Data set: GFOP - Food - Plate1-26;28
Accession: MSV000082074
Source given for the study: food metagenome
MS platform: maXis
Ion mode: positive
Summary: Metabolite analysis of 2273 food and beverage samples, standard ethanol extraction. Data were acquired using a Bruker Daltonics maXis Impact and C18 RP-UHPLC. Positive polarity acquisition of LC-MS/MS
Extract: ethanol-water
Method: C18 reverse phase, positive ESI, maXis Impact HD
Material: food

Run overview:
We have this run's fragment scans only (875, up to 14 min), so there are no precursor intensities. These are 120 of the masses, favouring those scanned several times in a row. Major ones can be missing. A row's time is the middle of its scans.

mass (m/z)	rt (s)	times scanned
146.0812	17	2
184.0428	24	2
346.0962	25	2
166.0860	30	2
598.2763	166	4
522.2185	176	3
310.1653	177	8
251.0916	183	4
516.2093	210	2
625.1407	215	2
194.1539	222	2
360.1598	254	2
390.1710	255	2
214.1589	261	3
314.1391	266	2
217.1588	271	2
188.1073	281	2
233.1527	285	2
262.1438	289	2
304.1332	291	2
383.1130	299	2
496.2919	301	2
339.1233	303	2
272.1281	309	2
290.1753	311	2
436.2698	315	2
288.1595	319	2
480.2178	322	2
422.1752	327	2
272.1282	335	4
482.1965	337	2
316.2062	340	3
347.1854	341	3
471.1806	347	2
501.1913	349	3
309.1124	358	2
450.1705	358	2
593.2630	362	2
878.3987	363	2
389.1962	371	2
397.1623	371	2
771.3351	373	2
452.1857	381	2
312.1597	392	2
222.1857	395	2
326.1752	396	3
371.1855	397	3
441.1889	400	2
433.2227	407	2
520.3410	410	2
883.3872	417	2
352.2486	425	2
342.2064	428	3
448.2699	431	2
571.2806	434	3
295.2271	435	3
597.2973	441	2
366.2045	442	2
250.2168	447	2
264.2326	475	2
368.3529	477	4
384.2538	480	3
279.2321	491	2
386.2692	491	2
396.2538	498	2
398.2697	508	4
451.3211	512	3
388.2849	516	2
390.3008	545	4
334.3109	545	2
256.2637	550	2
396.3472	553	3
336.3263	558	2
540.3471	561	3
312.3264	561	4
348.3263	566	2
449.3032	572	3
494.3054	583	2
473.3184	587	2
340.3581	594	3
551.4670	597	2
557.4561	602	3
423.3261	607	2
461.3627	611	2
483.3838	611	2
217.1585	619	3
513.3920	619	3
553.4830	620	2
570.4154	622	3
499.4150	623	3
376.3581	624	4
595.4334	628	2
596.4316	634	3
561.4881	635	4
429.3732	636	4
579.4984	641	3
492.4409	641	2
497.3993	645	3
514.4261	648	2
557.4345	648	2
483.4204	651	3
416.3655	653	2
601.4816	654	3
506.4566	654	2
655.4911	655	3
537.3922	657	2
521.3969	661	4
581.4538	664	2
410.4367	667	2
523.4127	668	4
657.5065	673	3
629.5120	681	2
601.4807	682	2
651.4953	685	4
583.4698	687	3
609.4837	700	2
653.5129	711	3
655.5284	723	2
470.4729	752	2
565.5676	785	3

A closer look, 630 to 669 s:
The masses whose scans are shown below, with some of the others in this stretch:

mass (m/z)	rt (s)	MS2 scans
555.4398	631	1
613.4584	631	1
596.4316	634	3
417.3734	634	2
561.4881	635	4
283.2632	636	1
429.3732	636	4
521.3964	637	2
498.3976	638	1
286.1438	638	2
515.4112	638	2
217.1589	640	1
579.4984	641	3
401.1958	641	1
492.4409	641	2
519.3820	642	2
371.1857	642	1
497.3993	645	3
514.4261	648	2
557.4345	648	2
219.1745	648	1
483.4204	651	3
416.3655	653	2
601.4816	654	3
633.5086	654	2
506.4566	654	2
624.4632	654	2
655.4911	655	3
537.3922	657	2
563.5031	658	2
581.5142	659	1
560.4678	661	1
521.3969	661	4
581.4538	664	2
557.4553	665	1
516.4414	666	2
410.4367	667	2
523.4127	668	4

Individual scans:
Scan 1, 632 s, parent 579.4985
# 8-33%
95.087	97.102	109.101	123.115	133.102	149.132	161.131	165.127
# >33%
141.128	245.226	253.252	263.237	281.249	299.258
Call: Ion formula C36H67O5+; adduct and structure open. This ion alone may not settle the call.
Peaks: m/z 97.102 C7H13+; m/z 109.101 C8H13+; m/z 141.128 C9H17O+; m/z 149.132 C11H17+; m/z 165.127 C11H17O+; m/z 245.226 C18H29+; m/z 253.252 C17H33O+; m/z 263.237 C18H31O+; m/z 299.258 C18H35O3+

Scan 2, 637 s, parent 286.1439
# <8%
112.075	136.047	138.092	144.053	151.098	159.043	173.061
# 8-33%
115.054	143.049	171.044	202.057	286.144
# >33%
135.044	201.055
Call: [M+H]+, C17H19NO3, O=C(C=CC=Cc1ccc2c(c1)OCO2)N1CCCCC1, Piperine [level 2].
Peaks: m/z 112.075 C6H10NO+; m/z 115.054 C9H7+; m/z 135.044 C8H7O2+; m/z 143.049 C10H7O+; m/z 159.043 C10H7O2+; m/z 171.044 C11H7O2+; m/z 173.061 C11H9O2+; m/z 201.055 C12H9O3+ (loss of C5H11N); m/z 286.144 C17H20NO3+ (precursor)

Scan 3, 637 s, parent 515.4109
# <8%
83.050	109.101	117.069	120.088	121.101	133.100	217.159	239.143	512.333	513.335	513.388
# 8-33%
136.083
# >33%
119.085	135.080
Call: Ion formula probably C33H55O4+. This ion alone may not settle the call.
Peaks: m/z 119.085 C9H11+; m/z 133.100 C10H13+; m/z 135.080 C9H11O+; m/z 217.159 C15H21O+; m/z 239.143 C17H19O+

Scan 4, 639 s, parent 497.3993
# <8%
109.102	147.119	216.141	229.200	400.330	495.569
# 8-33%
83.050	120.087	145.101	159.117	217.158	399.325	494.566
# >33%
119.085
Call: Ion formula C33H53O3+; adduct and structure open.
Peaks: m/z 83.050 C5H7O+; m/z 119.085 C9H11+; m/z 145.101 C11H13+; m/z 159.117 C12H15+; m/z 217.158 C15H21O+; m/z 399.325 C27H43O2+ (loss of C6H10O)

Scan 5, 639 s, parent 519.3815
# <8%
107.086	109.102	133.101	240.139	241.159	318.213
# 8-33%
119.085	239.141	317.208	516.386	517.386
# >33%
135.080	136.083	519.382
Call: Small ions: 135.080 C9H11O+, 119.085 C9H11+. Formula: undetermined. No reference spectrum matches.

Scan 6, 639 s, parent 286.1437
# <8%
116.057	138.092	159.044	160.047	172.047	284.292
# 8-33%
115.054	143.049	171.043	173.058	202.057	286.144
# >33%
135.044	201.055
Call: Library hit: Piperine; C17H19NO3; [M+H]+; O=C(C=CC=Cc1ccc2c(c1)OCO2)N1CCCCC1.
Peaks: m/z 115.054 C9H7+; m/z 135.044 C8H7O2+; m/z 143.049 C10H7O+; m/z 159.044 C10H7O2+; m/z 171.043 C11H7O2+; m/z 201.055 C12H9O3+ (loss of C5H11N); m/z 286.144 C17H20NO3+ (precursor)

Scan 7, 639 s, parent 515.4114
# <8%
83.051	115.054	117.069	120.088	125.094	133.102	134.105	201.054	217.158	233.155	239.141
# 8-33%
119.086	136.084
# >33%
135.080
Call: Small ions: 135.080 C9H11O+, 133.102 C10H13+, 119.086 C9H11+. Formula: undetermined. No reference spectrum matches.

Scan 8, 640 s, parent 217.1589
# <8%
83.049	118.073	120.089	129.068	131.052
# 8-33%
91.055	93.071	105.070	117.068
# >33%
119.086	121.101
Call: Ion formula C15H21O+; adduct and structure open. Class: Prenol lipids.
Peaks: m/z 83.049 C5H7O+; m/z 91.055 C7H7+; m/z 93.071 C7H9+; m/z 105.070 C8H9+; m/z 119.086 C9H11+ (loss of C6H10O); m/z 121.101 C9H13+ (loss of C6H8O)

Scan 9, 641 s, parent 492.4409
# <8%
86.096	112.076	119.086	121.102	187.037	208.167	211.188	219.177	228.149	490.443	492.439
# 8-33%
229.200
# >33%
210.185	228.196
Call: Lipid Cer 31:3;O2 (C31H57NO3, [M+H]+); chains and positions are not fixed.
Peaks: m/z 86.096 C5H12N+; m/z 112.076 C6H10NO+; m/z 210.185 C13H24NO+; m/z 228.196 C13H26NO2+; m/z 492.439 C31H58NO3+ (precursor)

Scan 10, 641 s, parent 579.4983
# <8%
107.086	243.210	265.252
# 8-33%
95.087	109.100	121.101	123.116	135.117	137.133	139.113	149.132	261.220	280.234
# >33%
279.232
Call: Ion formula probably C36H67O5+.
Peaks: m/z 107.086 C8H11+; m/z 121.101 C9H13+; m/z 123.116 C9H15+; m/z 135.117 C10H15+; m/z 137.133 C10H17+; m/z 149.132 C11H17+; m/z 243.210 C18H27+; m/z 261.220 C18H29O+; m/z 265.252 C18H33O+; m/z 279.232 C18H31O2+

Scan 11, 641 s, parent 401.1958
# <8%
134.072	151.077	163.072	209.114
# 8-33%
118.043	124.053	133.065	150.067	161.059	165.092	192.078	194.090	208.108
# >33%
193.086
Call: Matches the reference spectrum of 2-(4-Allyl-2,6-dimethoxyphenoxy)-1-(3,4,5-trimethoxyphenyl)-1-propanol. Formula C23H30O7, ion [M+H-H2O]+, structure c1(OC)cc(C(O)C(C)Oc2c(OC)cc(CC=C)cc2OC)cc(OC)c1OC.
Peaks: m/z 133.065 C9H9O+; m/z 150.067 C9H10O2+•; m/z 161.059 C10H9O2+; m/z 165.092 C10H13O2+; m/z 193.086 C11H13O3+

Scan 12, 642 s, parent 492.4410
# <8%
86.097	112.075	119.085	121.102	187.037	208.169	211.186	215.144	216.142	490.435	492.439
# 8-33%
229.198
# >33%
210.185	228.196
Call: Lipid Cer 31:3;O2 (C31H57NO3, [M+H]+); chains and positions are not fixed.
Peaks: m/z 86.097 C5H12N+; m/z 112.075 C6H10NO+; m/z 210.185 C13H24NO+; m/z 228.196 C13H26NO2+

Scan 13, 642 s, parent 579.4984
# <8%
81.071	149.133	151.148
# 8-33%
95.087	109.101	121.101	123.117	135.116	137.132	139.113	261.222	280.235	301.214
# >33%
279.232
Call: Ion formula probably C36H67O5+.
Peaks: m/z 109.101 C8H13+; m/z 121.101 C9H13+; m/z 123.117 C9H15+; m/z 135.116 C10H15+; m/z 137.132 C10H17+; m/z 149.133 C11H17+; m/z 151.148 C11H19+; m/z 261.222 C18H29O+; m/z 279.232 C18H31O2+

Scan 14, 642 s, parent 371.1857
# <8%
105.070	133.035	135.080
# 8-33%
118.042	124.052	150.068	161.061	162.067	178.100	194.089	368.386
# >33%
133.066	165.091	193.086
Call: Small ions: 165.091 C10H13O2+, 105.070 C8H9+. Formula: undetermined. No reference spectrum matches.

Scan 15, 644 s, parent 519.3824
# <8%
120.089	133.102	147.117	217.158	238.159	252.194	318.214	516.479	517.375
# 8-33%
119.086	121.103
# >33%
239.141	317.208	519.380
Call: Ion formula probably C33H52NaO3+. This ion alone may not settle the call.
Peaks: m/z 119.086 C9H11+; m/z 147.117 C11H15+; m/z 217.158 C15H21O+; m/z 239.141 C15H20NaO+; m/z 317.208 C18H30NaO3+

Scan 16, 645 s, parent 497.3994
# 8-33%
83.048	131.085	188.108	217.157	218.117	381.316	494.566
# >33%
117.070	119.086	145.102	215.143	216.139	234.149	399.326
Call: Ion formula probably C33H53O3+. This ion alone may not settle the call.

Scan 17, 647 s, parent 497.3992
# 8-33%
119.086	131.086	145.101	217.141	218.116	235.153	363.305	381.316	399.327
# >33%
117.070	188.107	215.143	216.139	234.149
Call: Ion formula probably C33H53O3+. This ion alone may not settle the call. Some main peaks are unassigned, so the spectrum may be mixed.

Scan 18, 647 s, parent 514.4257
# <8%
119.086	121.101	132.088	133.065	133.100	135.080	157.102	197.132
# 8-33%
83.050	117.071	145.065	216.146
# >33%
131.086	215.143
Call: Ion C33H56NO3+, likely [M+NH4]+ of C33H52O3; structure open.
Peaks: m/z 83.050 C5H7O+; m/z 117.071 C9H9+; m/z 119.086 C9H11+; m/z 121.101 C9H13+; m/z 131.086 C10H11+; m/z 133.100 C10H13+; m/z 145.065 C10H9O+; m/z 157.102 C12H13+; m/z 197.132 C15H17+; m/z 215.143 C15H19O+

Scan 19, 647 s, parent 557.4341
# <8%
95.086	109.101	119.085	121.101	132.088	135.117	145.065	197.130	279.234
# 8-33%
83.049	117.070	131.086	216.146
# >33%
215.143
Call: Small ions: 131.086 C10H11+, 117.070 C9H9+, 83.049 C5H7O+. Formula: undetermined. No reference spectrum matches.

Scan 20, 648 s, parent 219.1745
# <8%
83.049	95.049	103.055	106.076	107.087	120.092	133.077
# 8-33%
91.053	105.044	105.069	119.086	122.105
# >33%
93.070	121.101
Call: Ion formula C15H23O+; adduct and structure open.
Peaks: m/z 83.049 C5H7O+; m/z 93.070 C7H9+; m/z 105.069 C8H9+; m/z 119.086 C9H11+; m/z 121.101 C9H13+ (loss of C6H10O)
Structure candidates for C15H22O [M+H]+, most likely first: Curlone, C=C1C=CC(C(C)CC(=O)C=C(C)C)CC1, p=0.43; not listed, p=0.57

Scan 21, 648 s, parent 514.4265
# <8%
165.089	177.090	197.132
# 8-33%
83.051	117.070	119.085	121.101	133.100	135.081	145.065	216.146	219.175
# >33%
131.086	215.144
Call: Ion C33H56NO3+, likely [M+NH4]+ of C33H52O3; structure open.
Peaks: m/z 117.070 C9H9+; m/z 119.085 C9H11+; m/z 121.101 C9H13+; m/z 131.086 C10H11+; m/z 133.100 C10H13+; m/z 135.081 C9H11O+; m/z 145.065 C10H9O+; m/z 197.132 C15H17+; m/z 215.144 C15H19O+

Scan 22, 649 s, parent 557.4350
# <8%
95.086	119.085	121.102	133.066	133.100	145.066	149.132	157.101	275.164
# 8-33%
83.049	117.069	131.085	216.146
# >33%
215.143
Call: Small ions: 119.085 C9H11+, 95.086 C7H11+, 83.049 C5H7O+. Formula: undetermined. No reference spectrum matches.

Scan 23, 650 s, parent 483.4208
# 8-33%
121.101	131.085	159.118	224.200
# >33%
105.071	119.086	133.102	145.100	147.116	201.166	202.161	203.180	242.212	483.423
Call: Possibly a dimer of the ion at 242.212. Small ions: 133.102 C10H13+, 131.085 C10H11+, 121.101 C9H13+, 119.086 C9H11+. Formula: undetermined. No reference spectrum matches.

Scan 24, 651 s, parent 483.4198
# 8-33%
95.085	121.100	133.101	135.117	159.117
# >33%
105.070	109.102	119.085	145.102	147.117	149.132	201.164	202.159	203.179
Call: Ion formula probably C33H55O2+.
Peaks: m/z 95.085 C7H11+; m/z 105.070 C8H9+; m/z 109.102 C8H13+; m/z 119.085 C9H11+; m/z 133.101 C10H13+; m/z 135.117 C10H15+; m/z 145.102 C11H13+; m/z 147.117 C11H15+; m/z 149.132 C11H17+; m/z 159.117 C12H15+; m/z 201.164 C15H21+; m/z 203.179 C15H23+

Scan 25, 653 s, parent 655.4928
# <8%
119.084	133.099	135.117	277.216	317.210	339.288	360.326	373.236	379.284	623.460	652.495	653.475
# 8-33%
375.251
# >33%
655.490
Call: Ion formula probably C39H68NaO6+.
Peaks: m/z 135.117 C10H15+; m/z 277.216 C18H29O2+; m/z 317.210 C18H30NaO3+; m/z 339.288 C19H40NaO3+; m/z 373.236 C21H34NaO4+; m/z 379.284 C23H39O4+; m/z 655.490 C39H68NaO6+ (precursor)

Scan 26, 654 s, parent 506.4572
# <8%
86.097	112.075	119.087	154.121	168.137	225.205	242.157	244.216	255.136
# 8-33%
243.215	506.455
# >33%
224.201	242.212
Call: Ion formula probably C32H60NO3+.
Peaks: m/z 86.097 C5H12N+; m/z 224.201 C14H26NO+; m/z 242.212 C14H28NO2+; m/z 506.455 C32H60NO3+ (precursor)

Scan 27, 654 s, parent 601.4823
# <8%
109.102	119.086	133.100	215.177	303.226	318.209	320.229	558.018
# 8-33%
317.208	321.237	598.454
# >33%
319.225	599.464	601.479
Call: Ion C36H66NaO5+, likely [M+Na]+ of C36H66O5; structure open.

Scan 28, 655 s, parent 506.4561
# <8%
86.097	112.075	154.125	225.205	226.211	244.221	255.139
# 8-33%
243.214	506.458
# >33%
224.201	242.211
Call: Ion formula probably C32H60NO3+.
Peaks: m/z 86.097 C5H12N+; m/z 224.201 C14H26NO+; m/z 242.211 C14H28NO2+

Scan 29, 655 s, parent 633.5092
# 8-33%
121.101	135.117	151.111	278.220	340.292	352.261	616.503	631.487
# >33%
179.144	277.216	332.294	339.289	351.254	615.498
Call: Ion formula probably C39H69O6+.
Peaks: m/z 121.101 C9H13+; m/z 135.117 C10H15+; m/z 151.111 C10H15O+; m/z 179.144 C12H19O+; m/z 277.216 C18H29O2+; m/z 339.289 C21H39O3+; m/z 352.261 C21H36O4+•; m/z 615.498 C39H67O5+ (loss of H2O)

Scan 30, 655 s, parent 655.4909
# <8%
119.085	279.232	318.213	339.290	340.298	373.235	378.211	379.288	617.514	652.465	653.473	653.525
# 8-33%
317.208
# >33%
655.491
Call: Ion formula probably C39H68NaO6+.
Peaks: m/z 119.085 C9H11+; m/z 279.232 C18H31O2+; m/z 317.208 C18H30NaO3+; m/z 339.290 C21H39O3+; m/z 373.235 C21H34NaO4+; m/z 655.491 C39H68NaO6+ (precursor)

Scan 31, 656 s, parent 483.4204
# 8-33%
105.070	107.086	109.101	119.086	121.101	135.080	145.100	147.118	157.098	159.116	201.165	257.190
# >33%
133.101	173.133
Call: Ion formula probably C33H55O2+.
Peaks: m/z 105.070 C8H9+; m/z 107.086 C8H11+; m/z 109.101 C8H13+; m/z 119.086 C9H11+; m/z 121.101 C9H13+; m/z 133.101 C10H13+; m/z 135.080 C9H11O+; m/z 145.100 C11H13+; m/z 159.116 C12H15+; m/z 173.133 C13H17+; m/z 257.190 C18H25O+

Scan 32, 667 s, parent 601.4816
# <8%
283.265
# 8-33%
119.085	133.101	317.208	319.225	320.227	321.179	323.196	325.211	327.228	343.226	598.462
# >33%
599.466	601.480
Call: Small ions: 133.101 C10H13+, 119.085 C9H11+. Formula: undetermined. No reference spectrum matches.

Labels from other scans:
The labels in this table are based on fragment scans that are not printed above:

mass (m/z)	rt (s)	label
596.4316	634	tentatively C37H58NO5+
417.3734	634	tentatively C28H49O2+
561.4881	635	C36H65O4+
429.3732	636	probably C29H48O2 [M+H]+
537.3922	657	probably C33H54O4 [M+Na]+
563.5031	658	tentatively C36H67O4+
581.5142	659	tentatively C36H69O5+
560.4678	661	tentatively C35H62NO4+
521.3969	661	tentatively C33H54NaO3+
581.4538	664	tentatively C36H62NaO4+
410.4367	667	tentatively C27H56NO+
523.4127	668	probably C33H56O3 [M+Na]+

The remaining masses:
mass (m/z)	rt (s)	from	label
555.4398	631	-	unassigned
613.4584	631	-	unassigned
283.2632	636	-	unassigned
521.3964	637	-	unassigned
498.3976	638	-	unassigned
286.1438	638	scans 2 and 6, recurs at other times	putatively Piperine, C17H19NO3 [M+H]+ (perhaps background, or a peak's tail)
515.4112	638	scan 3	tentatively C33H55O4+
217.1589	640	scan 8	C15H21O+
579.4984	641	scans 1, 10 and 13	probably C36H67O5+
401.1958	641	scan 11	putatively 2-(4-Allyl-2,6-dimethoxyphenoxy)-1-(3,4,5-trimethoxyphenyl)-1-propanol, C23H30O7 [M+H-H2O]+
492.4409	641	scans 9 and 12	Cer 31:3;O2, C31H57NO3 [M+H]+
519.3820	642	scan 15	tentatively C33H52NaO3+
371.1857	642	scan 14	unassigned
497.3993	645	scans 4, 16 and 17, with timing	probably [M+H]+ of the molecule that gives 514.4261 (C33H52O3)
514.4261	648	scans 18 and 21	probably C33H52O3 [M+NH4]+
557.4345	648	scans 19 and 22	unassigned
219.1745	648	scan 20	C15H23O+
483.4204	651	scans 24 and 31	tentatively C33H55O2+
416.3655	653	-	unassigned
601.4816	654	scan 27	probably C36H66O5 [M+Na]+
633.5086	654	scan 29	tentatively C39H69O6+
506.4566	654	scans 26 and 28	tentatively C32H60NO3+
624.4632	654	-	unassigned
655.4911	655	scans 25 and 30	tentatively C39H68NaO6+
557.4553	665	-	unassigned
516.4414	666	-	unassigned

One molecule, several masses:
- At 648 s, 2 masses probably come from one molecule, C33H52O3: 514.4261 [M+NH4]+ and 497.3993 [M+H]+.